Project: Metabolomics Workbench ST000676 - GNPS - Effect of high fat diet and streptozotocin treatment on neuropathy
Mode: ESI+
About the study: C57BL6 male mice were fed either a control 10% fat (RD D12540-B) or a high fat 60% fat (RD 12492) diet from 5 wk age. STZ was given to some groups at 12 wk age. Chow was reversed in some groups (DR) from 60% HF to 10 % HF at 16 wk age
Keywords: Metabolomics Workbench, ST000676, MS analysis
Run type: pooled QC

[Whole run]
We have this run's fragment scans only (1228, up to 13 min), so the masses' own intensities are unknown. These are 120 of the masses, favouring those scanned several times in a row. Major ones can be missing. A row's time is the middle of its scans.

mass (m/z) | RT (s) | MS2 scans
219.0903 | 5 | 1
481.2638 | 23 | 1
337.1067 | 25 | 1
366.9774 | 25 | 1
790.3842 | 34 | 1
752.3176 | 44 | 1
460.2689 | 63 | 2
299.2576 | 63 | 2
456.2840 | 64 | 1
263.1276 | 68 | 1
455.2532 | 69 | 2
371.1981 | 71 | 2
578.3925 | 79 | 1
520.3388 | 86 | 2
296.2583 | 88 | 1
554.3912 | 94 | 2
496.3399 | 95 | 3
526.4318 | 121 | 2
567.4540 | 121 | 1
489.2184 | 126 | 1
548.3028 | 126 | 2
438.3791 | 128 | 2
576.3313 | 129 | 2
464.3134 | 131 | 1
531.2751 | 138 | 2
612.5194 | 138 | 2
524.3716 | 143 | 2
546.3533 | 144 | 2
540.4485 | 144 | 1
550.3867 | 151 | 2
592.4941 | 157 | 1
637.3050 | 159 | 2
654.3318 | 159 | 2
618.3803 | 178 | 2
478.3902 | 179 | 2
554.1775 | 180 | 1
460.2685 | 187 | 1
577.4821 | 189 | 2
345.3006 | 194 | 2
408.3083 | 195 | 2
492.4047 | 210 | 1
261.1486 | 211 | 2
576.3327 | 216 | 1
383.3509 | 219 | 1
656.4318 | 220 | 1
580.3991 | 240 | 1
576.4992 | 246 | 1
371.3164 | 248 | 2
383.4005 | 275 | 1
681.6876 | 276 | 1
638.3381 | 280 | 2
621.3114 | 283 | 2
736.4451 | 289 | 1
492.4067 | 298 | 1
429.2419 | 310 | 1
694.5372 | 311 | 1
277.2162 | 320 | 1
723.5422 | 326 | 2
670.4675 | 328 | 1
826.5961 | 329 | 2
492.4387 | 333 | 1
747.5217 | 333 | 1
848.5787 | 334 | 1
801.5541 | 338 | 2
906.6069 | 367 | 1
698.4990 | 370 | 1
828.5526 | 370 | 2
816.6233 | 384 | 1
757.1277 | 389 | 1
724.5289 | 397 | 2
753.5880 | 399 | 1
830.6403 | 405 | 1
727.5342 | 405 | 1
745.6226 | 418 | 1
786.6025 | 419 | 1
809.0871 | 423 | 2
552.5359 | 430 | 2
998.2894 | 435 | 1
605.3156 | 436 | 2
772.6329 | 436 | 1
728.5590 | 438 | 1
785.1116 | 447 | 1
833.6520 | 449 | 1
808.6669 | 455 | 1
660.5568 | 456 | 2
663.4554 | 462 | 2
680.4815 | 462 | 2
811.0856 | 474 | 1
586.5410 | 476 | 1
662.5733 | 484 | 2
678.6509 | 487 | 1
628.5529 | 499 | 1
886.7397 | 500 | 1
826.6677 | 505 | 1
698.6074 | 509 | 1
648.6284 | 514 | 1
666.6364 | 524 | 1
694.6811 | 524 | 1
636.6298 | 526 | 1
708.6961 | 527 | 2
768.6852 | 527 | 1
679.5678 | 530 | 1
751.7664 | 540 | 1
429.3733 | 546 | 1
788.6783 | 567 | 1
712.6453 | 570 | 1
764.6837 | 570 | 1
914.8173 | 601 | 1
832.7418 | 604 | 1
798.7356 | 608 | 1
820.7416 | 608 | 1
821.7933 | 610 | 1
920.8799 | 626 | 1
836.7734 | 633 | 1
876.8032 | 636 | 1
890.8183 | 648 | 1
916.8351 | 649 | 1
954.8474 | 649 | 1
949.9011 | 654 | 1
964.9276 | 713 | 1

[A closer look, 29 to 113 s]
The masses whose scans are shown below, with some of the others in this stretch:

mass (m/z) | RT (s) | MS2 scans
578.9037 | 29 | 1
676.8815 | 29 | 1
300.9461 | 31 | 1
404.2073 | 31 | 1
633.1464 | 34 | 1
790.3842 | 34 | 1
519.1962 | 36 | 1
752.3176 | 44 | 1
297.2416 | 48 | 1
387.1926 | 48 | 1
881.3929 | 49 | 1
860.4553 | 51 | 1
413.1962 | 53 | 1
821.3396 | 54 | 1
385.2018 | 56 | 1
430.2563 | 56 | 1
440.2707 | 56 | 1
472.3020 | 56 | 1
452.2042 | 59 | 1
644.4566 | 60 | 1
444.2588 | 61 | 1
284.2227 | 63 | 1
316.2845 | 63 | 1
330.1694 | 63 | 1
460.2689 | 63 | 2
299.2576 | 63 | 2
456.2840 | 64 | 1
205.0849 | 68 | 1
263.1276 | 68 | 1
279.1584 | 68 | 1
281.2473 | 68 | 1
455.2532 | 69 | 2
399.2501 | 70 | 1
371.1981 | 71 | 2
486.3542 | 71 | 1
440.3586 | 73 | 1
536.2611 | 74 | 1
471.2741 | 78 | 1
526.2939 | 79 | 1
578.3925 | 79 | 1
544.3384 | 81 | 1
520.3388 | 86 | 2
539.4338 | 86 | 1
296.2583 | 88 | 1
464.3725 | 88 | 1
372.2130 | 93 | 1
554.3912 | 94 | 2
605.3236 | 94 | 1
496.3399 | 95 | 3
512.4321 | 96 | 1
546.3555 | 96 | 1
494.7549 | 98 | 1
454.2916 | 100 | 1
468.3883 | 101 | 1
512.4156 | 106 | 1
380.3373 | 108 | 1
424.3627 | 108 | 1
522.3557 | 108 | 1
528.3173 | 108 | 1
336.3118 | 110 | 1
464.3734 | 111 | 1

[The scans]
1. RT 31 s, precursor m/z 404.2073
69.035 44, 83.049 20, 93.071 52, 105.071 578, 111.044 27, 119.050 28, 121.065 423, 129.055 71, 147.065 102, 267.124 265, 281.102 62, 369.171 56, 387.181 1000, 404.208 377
Ion C22H30NO6+, likely [M+NH4]+ of C22H26O6; structure open. Estimated probability 0.99.
Fragment ions:
m/z 404.208 C22H30NO6+ (precursor)
m/z 387.181 C22H27O6+ (NH3 lost)
m/z 369.171 C22H25O5+ (H2O + NH3 lost)
m/z 281.102 C14H17O6+ (C8H13N lost)
m/z 267.124 C14H19O5+ (C8H11NO lost)
m/z 147.065 C6H11O4+
m/z 129.055 C6H9O3+
m/z 121.065 C8H9O+
m/z 105.071 C8H9+
m/z 93.071 C7H9+
Structure candidates for C22H26O6 [M+NH4]+, most likely first:
47% Cc1ccc(C2OC3COC(c4ccc(C)cc4)OC3C(C(O)CO)O2)cc1
6% Cc1cccc(C2OC3COC(c4cccc(C)c4)OC3C(C(O)CO)O2)c1
5% Cc1ccccc1C1OC2COC(c3ccccc3C)OC2C(C(O)CO)O1
4% Cc1ccc(C2OCC(C3OC(c4ccc(C)cc4)OC3C(O)CO)O2)cc1
38% other

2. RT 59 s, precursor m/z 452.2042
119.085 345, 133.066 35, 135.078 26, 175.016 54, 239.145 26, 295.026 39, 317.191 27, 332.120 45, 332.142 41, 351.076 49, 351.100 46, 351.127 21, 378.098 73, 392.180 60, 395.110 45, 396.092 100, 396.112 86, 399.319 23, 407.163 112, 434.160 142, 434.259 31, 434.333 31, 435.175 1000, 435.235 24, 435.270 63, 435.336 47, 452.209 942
Low-mass fragments fit 119.085 C9H11+. Candidate ion formulas, none certain: C21H30N3O8+ 0.49.

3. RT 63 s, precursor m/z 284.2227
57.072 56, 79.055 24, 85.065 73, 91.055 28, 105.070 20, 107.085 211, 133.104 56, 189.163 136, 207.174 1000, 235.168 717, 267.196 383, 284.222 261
Tentatively Juvabione, COC(=O)C1=CCC(C(C)CC(=O)CC(C)C)CC1 (C16H26O3, [M+NH4]+). Estimated probability 0.51.
Fragment ions:
m/z 284.222 C16H30NO3+ (precursor)
m/z 267.196 C16H27O3+ (NH3 lost)
m/z 207.174 C14H23O+ (C2H7NO2 lost)
m/z 107.085 C8H11+ (C8H19NO3 lost)
m/z 85.065 C5H9O+ (C11H21NO2 lost)
Structure candidates for C16H26O3 [M+NH4]+, most likely first:
51% Juvabione, COC(=O)C1=CCC(C(C)CC(=O)CC(C)C)CC1
49% other

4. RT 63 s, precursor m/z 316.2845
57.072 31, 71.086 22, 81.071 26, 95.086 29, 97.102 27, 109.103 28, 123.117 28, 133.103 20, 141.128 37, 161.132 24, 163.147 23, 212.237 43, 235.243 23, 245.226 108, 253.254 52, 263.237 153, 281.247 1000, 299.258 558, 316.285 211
Ion C18H38NO3+, likely [M+NH4]+ of C18H34O3; structure open. Estimated probability 0.98.
Fragment ions:
m/z 316.285 C18H38NO3+ (precursor)
m/z 299.258 C18H35O3+ (NH3 lost)
m/z 281.247 C18H33O2+ (H2O + NH3 lost)
m/z 263.237 C18H31O+ (2 H2O + NH3 lost)
m/z 253.254 C17H33O+ (CH5NO2 lost)
m/z 245.226 C18H29+
m/z 212.237 C14H30N+ (C4H8O3 lost)
Structure candidates for C18H34O3 [M+NH4]+, most likely first:
19% 10-Oxooctadecanoic acid, CCCCCCCCC(=O)CCCCCCCCC(=O)O
13% FA 18:1+1O, CCCCCCCCC1OC1CCCCCCCC(=O)O
10% 9-Oxooctadecanoic acid, CCCCCCCCCC(=O)CCCCCCCC(=O)O
3% 8-oxo-octadecanoic acid, CCCCCCCCCCC(=O)CCCCCCC(=O)O
3% 12-Oxooctadecanoic acid, CCCCCCC(=O)CCCCCCCCCCC(=O)O
52% other

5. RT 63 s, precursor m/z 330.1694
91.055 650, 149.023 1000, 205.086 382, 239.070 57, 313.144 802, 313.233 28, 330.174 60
[M+NH4]+ of C19H20O4: Benzyl butyl phthalate, CCCCOC(=O)c1ccccc1C(=O)OCc1ccccc1, or an isomer much like it. Estimated probability 0.99.
Fragment ions:
m/z 330.174 C19H24NO4+ (precursor)
m/z 313.144 C19H21O4+ (NH3 lost)
m/z 205.086 C12H13O3+ (C7H11NO lost)
m/z 149.023 C8H5O3+ (C11H19NO lost)
m/z 91.055 C7H7+

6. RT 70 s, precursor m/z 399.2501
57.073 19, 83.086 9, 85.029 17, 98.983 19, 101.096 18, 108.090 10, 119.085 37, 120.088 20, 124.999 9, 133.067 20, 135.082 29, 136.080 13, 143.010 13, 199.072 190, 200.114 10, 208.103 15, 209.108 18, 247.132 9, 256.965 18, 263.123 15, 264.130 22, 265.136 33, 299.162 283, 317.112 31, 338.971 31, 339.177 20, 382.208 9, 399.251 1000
Tentatively Tri(butoxyethyl)phosphate, CCCCOCCOP(=O)(OCCOCCCC)OCCOCCCC (C18H39O7P, [M+H]+). Estimated probability 0.58.
Fragment ions:
m/z 399.251 C18H40O7P+ (precursor)
m/z 299.162 C12H28O6P+ (C6H12O lost)
m/z 199.072 C6H16O5P+
m/z 143.010 C2H8O5P+
m/z 119.085 C9H11+
m/z 101.096 C6H13O+
m/z 85.029 C4H5O2+
Structure candidates for C18H39O7P [M+H]+, most likely first:
67% Tri(butoxyethyl)phosphate, CCCCOCCOP(=O)(OCCOCCCC)OCCOCCCC
8% tris[1-(2-methylpropoxy)ethyl] phosphate, CC(C)COC(C)OP(=O)(OC(C)OCC(C)C)OC(C)OCC(C)C
25% other

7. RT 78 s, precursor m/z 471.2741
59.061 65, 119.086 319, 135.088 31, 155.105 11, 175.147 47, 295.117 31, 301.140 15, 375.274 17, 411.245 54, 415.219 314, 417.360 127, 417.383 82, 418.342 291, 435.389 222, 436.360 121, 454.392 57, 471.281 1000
Low-mass fragments fit 119.086 C9H11+, 59.061 C2H7N2+.

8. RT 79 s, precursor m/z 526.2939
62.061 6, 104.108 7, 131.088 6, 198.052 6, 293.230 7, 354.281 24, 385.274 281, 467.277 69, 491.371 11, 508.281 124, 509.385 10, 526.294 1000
Lipid: LPE 22:6 (C27H44NO7P, [M+H]+). The chain is known only by its carbons and double bonds.
Fragment ions:
m/z 526.294 C27H45NO7P+ (precursor)
m/z 508.281 C27H43NO6P+ (H2O lost)
m/z 385.274 C25H37O3+ (C2H8NO4P lost)
m/z 354.281 C24H36NO+ (C3H9O6P lost)

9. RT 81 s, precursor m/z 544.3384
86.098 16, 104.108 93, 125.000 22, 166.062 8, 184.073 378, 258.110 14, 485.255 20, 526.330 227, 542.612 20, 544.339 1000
lysophosphatidylcholine; LPC 20:4; C28H50NO7P; [M+H]+. The chain is known only by its carbons and double bonds.
Fragment ions:
m/z 544.339 C28H51NO7P+ (precursor)
m/z 526.330 C28H49NO6P+ (H2O lost)
m/z 184.073 C5H15NO4P+
m/z 125.000 C2H6O4P+
m/z 104.108 C5H14NO+

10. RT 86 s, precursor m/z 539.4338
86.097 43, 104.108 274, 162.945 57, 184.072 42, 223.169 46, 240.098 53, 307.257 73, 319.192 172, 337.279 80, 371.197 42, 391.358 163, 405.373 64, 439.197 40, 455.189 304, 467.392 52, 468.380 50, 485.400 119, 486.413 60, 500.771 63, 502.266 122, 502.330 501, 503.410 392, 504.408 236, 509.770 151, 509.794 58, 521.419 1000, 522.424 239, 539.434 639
Tentative composition C32H59O6+. This scan alone may not settle the call.

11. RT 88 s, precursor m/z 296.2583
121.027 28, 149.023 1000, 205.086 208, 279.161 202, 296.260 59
Tentative composition C18H34NO2+. This ion alone may not settle the call. Much of the strong signal is not assigned to this ion.

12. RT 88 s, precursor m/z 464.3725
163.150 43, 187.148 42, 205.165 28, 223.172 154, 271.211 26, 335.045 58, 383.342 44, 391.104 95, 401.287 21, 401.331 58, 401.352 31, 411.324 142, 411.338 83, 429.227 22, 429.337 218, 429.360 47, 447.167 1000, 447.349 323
Tentative composition C28H50NO4+. This scan alone may not settle the call.

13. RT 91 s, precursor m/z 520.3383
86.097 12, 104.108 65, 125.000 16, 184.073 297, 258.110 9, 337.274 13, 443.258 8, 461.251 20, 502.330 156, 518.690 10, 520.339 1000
Lipid: LPC 18:2 (C26H50NO7P, [M+H]+). The chain is known only by its carbons and double bonds.
Fragment ions:
m/z 520.339 C26H51NO7P+ (precursor)
m/z 502.330 C26H49NO6P+ (H2O lost)
m/z 337.274 C21H37O3+ (C5H14NO4P lost)
m/z 184.073 C5H15NO4P+
m/z 125.000 C2H6O4P+
m/z 104.108 C5H14NO+
m/z 86.097 C5H12N+

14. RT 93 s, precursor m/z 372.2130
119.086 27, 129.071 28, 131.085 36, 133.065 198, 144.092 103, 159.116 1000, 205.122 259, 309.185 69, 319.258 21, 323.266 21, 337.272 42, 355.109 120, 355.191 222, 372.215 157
Low-mass fragments fit 159.116 C12H15+. Candidate ion formulas, none certain: C17H30N3O6+ 0.12.

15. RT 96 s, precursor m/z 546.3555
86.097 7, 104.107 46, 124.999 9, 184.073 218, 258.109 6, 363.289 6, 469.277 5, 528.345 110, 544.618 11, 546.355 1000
[M+H]+ of LPC 20:3, C28H52NO7P (rule-based lipid annotation).
Fragment ions:
m/z 546.355 C28H53NO7P+ (precursor)
m/z 528.345 C28H51NO6P+ (H2O lost)
m/z 184.073 C5H15NO4P+
m/z 124.999 C2H6O4P+
m/z 104.107 C5H14NO+

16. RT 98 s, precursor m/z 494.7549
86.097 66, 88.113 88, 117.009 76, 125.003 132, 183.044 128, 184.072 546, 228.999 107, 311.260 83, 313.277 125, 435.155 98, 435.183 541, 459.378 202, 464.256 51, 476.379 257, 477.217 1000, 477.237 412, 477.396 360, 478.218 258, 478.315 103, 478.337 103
Low-mass fragments fit 88.113 C5H14N+, 86.097 C5H12N+.

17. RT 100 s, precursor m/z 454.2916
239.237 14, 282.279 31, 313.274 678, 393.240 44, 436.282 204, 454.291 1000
[M+H]+ of LPE 16:0, C21H44NO7P (rule-based lipid annotation). The spectrum gives chain length, not branching or attachment site.
Fragment ions:
m/z 454.291 C21H45NO7P+ (precursor)
m/z 436.282 C21H43NO6P+ (H2O lost)
m/z 393.240 C19H38O6P+ (C2H7NO lost)
m/z 313.274 C19H37O3+ (C2H8NO4P lost)
m/z 282.279 C18H36NO+ (C3H9O6P lost)

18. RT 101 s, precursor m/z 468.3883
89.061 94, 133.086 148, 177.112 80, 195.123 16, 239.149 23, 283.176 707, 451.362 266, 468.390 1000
Ion C24H54NO7+, likely [M+NH4]+ of C24H50O7; structure open. Estimated probability 0.98. Likely class: Organooxygen compounds.
Fragment ions:
m/z 468.390 C24H54NO7+ (precursor)
m/z 451.362 C24H51O7+ (NH3 lost)
m/z 283.176 C12H27O7+ (C12H27N lost)
Structure candidates for C24H50O7 [M+NH4]+, most likely first:
45% Hexaethylene glycol monododecyl ether, CCCCCCCCCCCCOCCOCCOCCOCCOCCOCCO
4% CCCCCCCCCCC(C)OCCOCCOCCOCCOCCOCCO (in silico)
3% CCCCCCCC(CCCC)OCCOCCOCCOCCOCCOCCO
48% other

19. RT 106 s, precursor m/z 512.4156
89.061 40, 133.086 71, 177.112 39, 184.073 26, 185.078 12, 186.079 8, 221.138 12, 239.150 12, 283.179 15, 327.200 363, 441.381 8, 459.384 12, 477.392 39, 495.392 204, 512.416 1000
Ion C26H58NO8+, likely [M+NH4]+ of C26H54O8; structure open. Estimated probability 0.96.
Fragment ions:
m/z 512.416 C26H58NO8+ (precursor)
m/z 495.392 C26H55O8+ (NH3 lost)
m/z 327.200 C14H31O8+ (C12H27N lost)
m/z 177.112 C8H17O4+
m/z 133.086 C6H13O3+
Structure candidates for C26H54O8 [M+NH4]+, most likely first:
18% Dodecylheptaglycol, CCCCCCCCCCCCOCCOCCOCCOCCOCCOCCOCCO
7% CCCCCCCCCCC(C)OCCOCCOCCOCCOCCOCCOCCO (in silico)
6% CCCCCCCC(CCCC)OCCOCCOCCOCCOCCOCCOCCO
69% other

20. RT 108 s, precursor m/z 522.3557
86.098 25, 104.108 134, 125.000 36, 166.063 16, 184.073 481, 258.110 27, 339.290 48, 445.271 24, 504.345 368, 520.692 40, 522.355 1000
LPC 18:1, C26H52NO7P, [M+H]+; lysophosphatidylcholine by its class-specific fragments.
Fragment ions:
m/z 522.355 C26H53NO7P+ (precursor)
m/z 504.345 C26H51NO6P+ (H2O lost)
m/z 445.271 C23H42O6P+
m/z 339.290 C21H39O3+ (C5H14NO4P lost)
m/z 258.110 C8H21NO6P+
m/z 184.073 C5H15NO4P+
m/z 125.000 C2H6O4P+
m/z 104.108 C5H14NO+

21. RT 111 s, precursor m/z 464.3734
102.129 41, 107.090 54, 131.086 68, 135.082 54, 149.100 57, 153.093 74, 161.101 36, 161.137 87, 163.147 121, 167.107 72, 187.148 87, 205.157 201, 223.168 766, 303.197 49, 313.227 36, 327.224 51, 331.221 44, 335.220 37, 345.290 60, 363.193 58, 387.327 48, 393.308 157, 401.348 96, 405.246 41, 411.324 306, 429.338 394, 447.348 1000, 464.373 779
Ion C28H50NO4+, likely [M+NH4]+ of C28H46O4; structure open. Estimated probability 0.76.
Fragment ions:
m/z 464.373 C28H50NO4+ (precursor)
m/z 447.348 C28H47O4+ (NH3 lost)
m/z 429.338 C28H45O3+ (H2O + NH3 lost)
m/z 411.324 C28H43O2+ (2 H2O + NH3 lost)
m/z 387.327 C26H43O2+ (C2H7NO2 lost)
m/z 223.168 C14H23O2+
m/z 187.148 C14H19+
m/z 167.107 C10H15O2+
m/z 131.086 C10H11+

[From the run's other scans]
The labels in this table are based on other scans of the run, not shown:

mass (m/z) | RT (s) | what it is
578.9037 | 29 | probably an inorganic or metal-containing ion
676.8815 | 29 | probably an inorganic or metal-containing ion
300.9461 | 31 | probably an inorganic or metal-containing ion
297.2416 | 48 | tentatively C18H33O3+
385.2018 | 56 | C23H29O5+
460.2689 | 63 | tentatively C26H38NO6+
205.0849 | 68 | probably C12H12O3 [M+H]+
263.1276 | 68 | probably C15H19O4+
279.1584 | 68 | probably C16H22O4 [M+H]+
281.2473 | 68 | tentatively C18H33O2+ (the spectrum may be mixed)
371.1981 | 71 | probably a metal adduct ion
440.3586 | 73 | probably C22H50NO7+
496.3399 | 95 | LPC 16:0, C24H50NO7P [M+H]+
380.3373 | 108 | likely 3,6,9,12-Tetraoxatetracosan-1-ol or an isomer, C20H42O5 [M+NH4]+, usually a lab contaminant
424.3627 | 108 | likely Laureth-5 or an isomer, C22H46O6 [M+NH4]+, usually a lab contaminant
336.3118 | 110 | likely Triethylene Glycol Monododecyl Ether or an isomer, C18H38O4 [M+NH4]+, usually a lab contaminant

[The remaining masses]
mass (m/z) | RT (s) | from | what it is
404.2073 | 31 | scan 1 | probably C22H26O6 [M+NH4]+
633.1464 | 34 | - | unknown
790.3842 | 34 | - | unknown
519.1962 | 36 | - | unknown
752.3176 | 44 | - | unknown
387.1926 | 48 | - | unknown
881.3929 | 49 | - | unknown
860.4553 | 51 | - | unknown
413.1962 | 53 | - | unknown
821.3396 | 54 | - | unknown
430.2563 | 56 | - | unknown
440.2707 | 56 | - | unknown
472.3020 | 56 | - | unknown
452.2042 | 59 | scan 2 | unknown
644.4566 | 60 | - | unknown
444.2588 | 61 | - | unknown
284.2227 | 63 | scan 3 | tentatively Juvabione, C16H26O3 [M+NH4]+
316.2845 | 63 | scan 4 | probably C18H34O3 [M+NH4]+
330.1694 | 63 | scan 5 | Benzyl butyl phthalate or an isomer, C19H20O4 [M+NH4]+, usually a lab contaminant
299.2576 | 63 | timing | probably [M+H]+ of the molecule that gives 316.2845 (C18H34O3)
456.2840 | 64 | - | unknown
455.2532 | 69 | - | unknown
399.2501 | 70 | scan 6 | tentatively Tri(butoxyethyl)phosphate, C18H39O7P [M+H]+, usually a lab contaminant
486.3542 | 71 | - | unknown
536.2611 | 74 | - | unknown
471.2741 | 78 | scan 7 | unknown
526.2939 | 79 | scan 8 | LPE 22:6, C27H44NO7P [M+H]+
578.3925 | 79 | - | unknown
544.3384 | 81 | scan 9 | LPC 20:4, C28H50NO7P [M+H]+
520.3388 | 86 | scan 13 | LPC 18:2, C26H50NO7P [M+H]+
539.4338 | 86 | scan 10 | tentatively C32H59O6+
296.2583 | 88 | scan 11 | tentatively C18H34NO2+ (the spectrum may be mixed)
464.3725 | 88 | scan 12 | tentatively C28H50NO4+
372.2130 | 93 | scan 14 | unknown
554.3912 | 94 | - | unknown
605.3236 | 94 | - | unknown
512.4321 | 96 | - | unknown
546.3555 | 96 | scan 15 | LPC 20:3, C28H52NO7P [M+H]+
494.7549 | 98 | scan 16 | unknown
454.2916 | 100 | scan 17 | LPE 16:0, C21H44NO7P [M+H]+
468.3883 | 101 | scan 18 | probably C24H50O7 [M+NH4]+, in a PEG-type series, so probably a contaminant
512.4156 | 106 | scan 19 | probably C26H54O8 [M+NH4]+, in a PEG-type series, so probably a contaminant
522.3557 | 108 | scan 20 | LPC 18:1, C26H52NO7P [M+H]+
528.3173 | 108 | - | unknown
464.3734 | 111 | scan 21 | probably C28H46O4 [M+NH4]+

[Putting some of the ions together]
- At 63 s, 2 masses probably come from one molecule, C18H34O3: 316.2845 [M+NH4]+ and 299.2576 [M+H]+.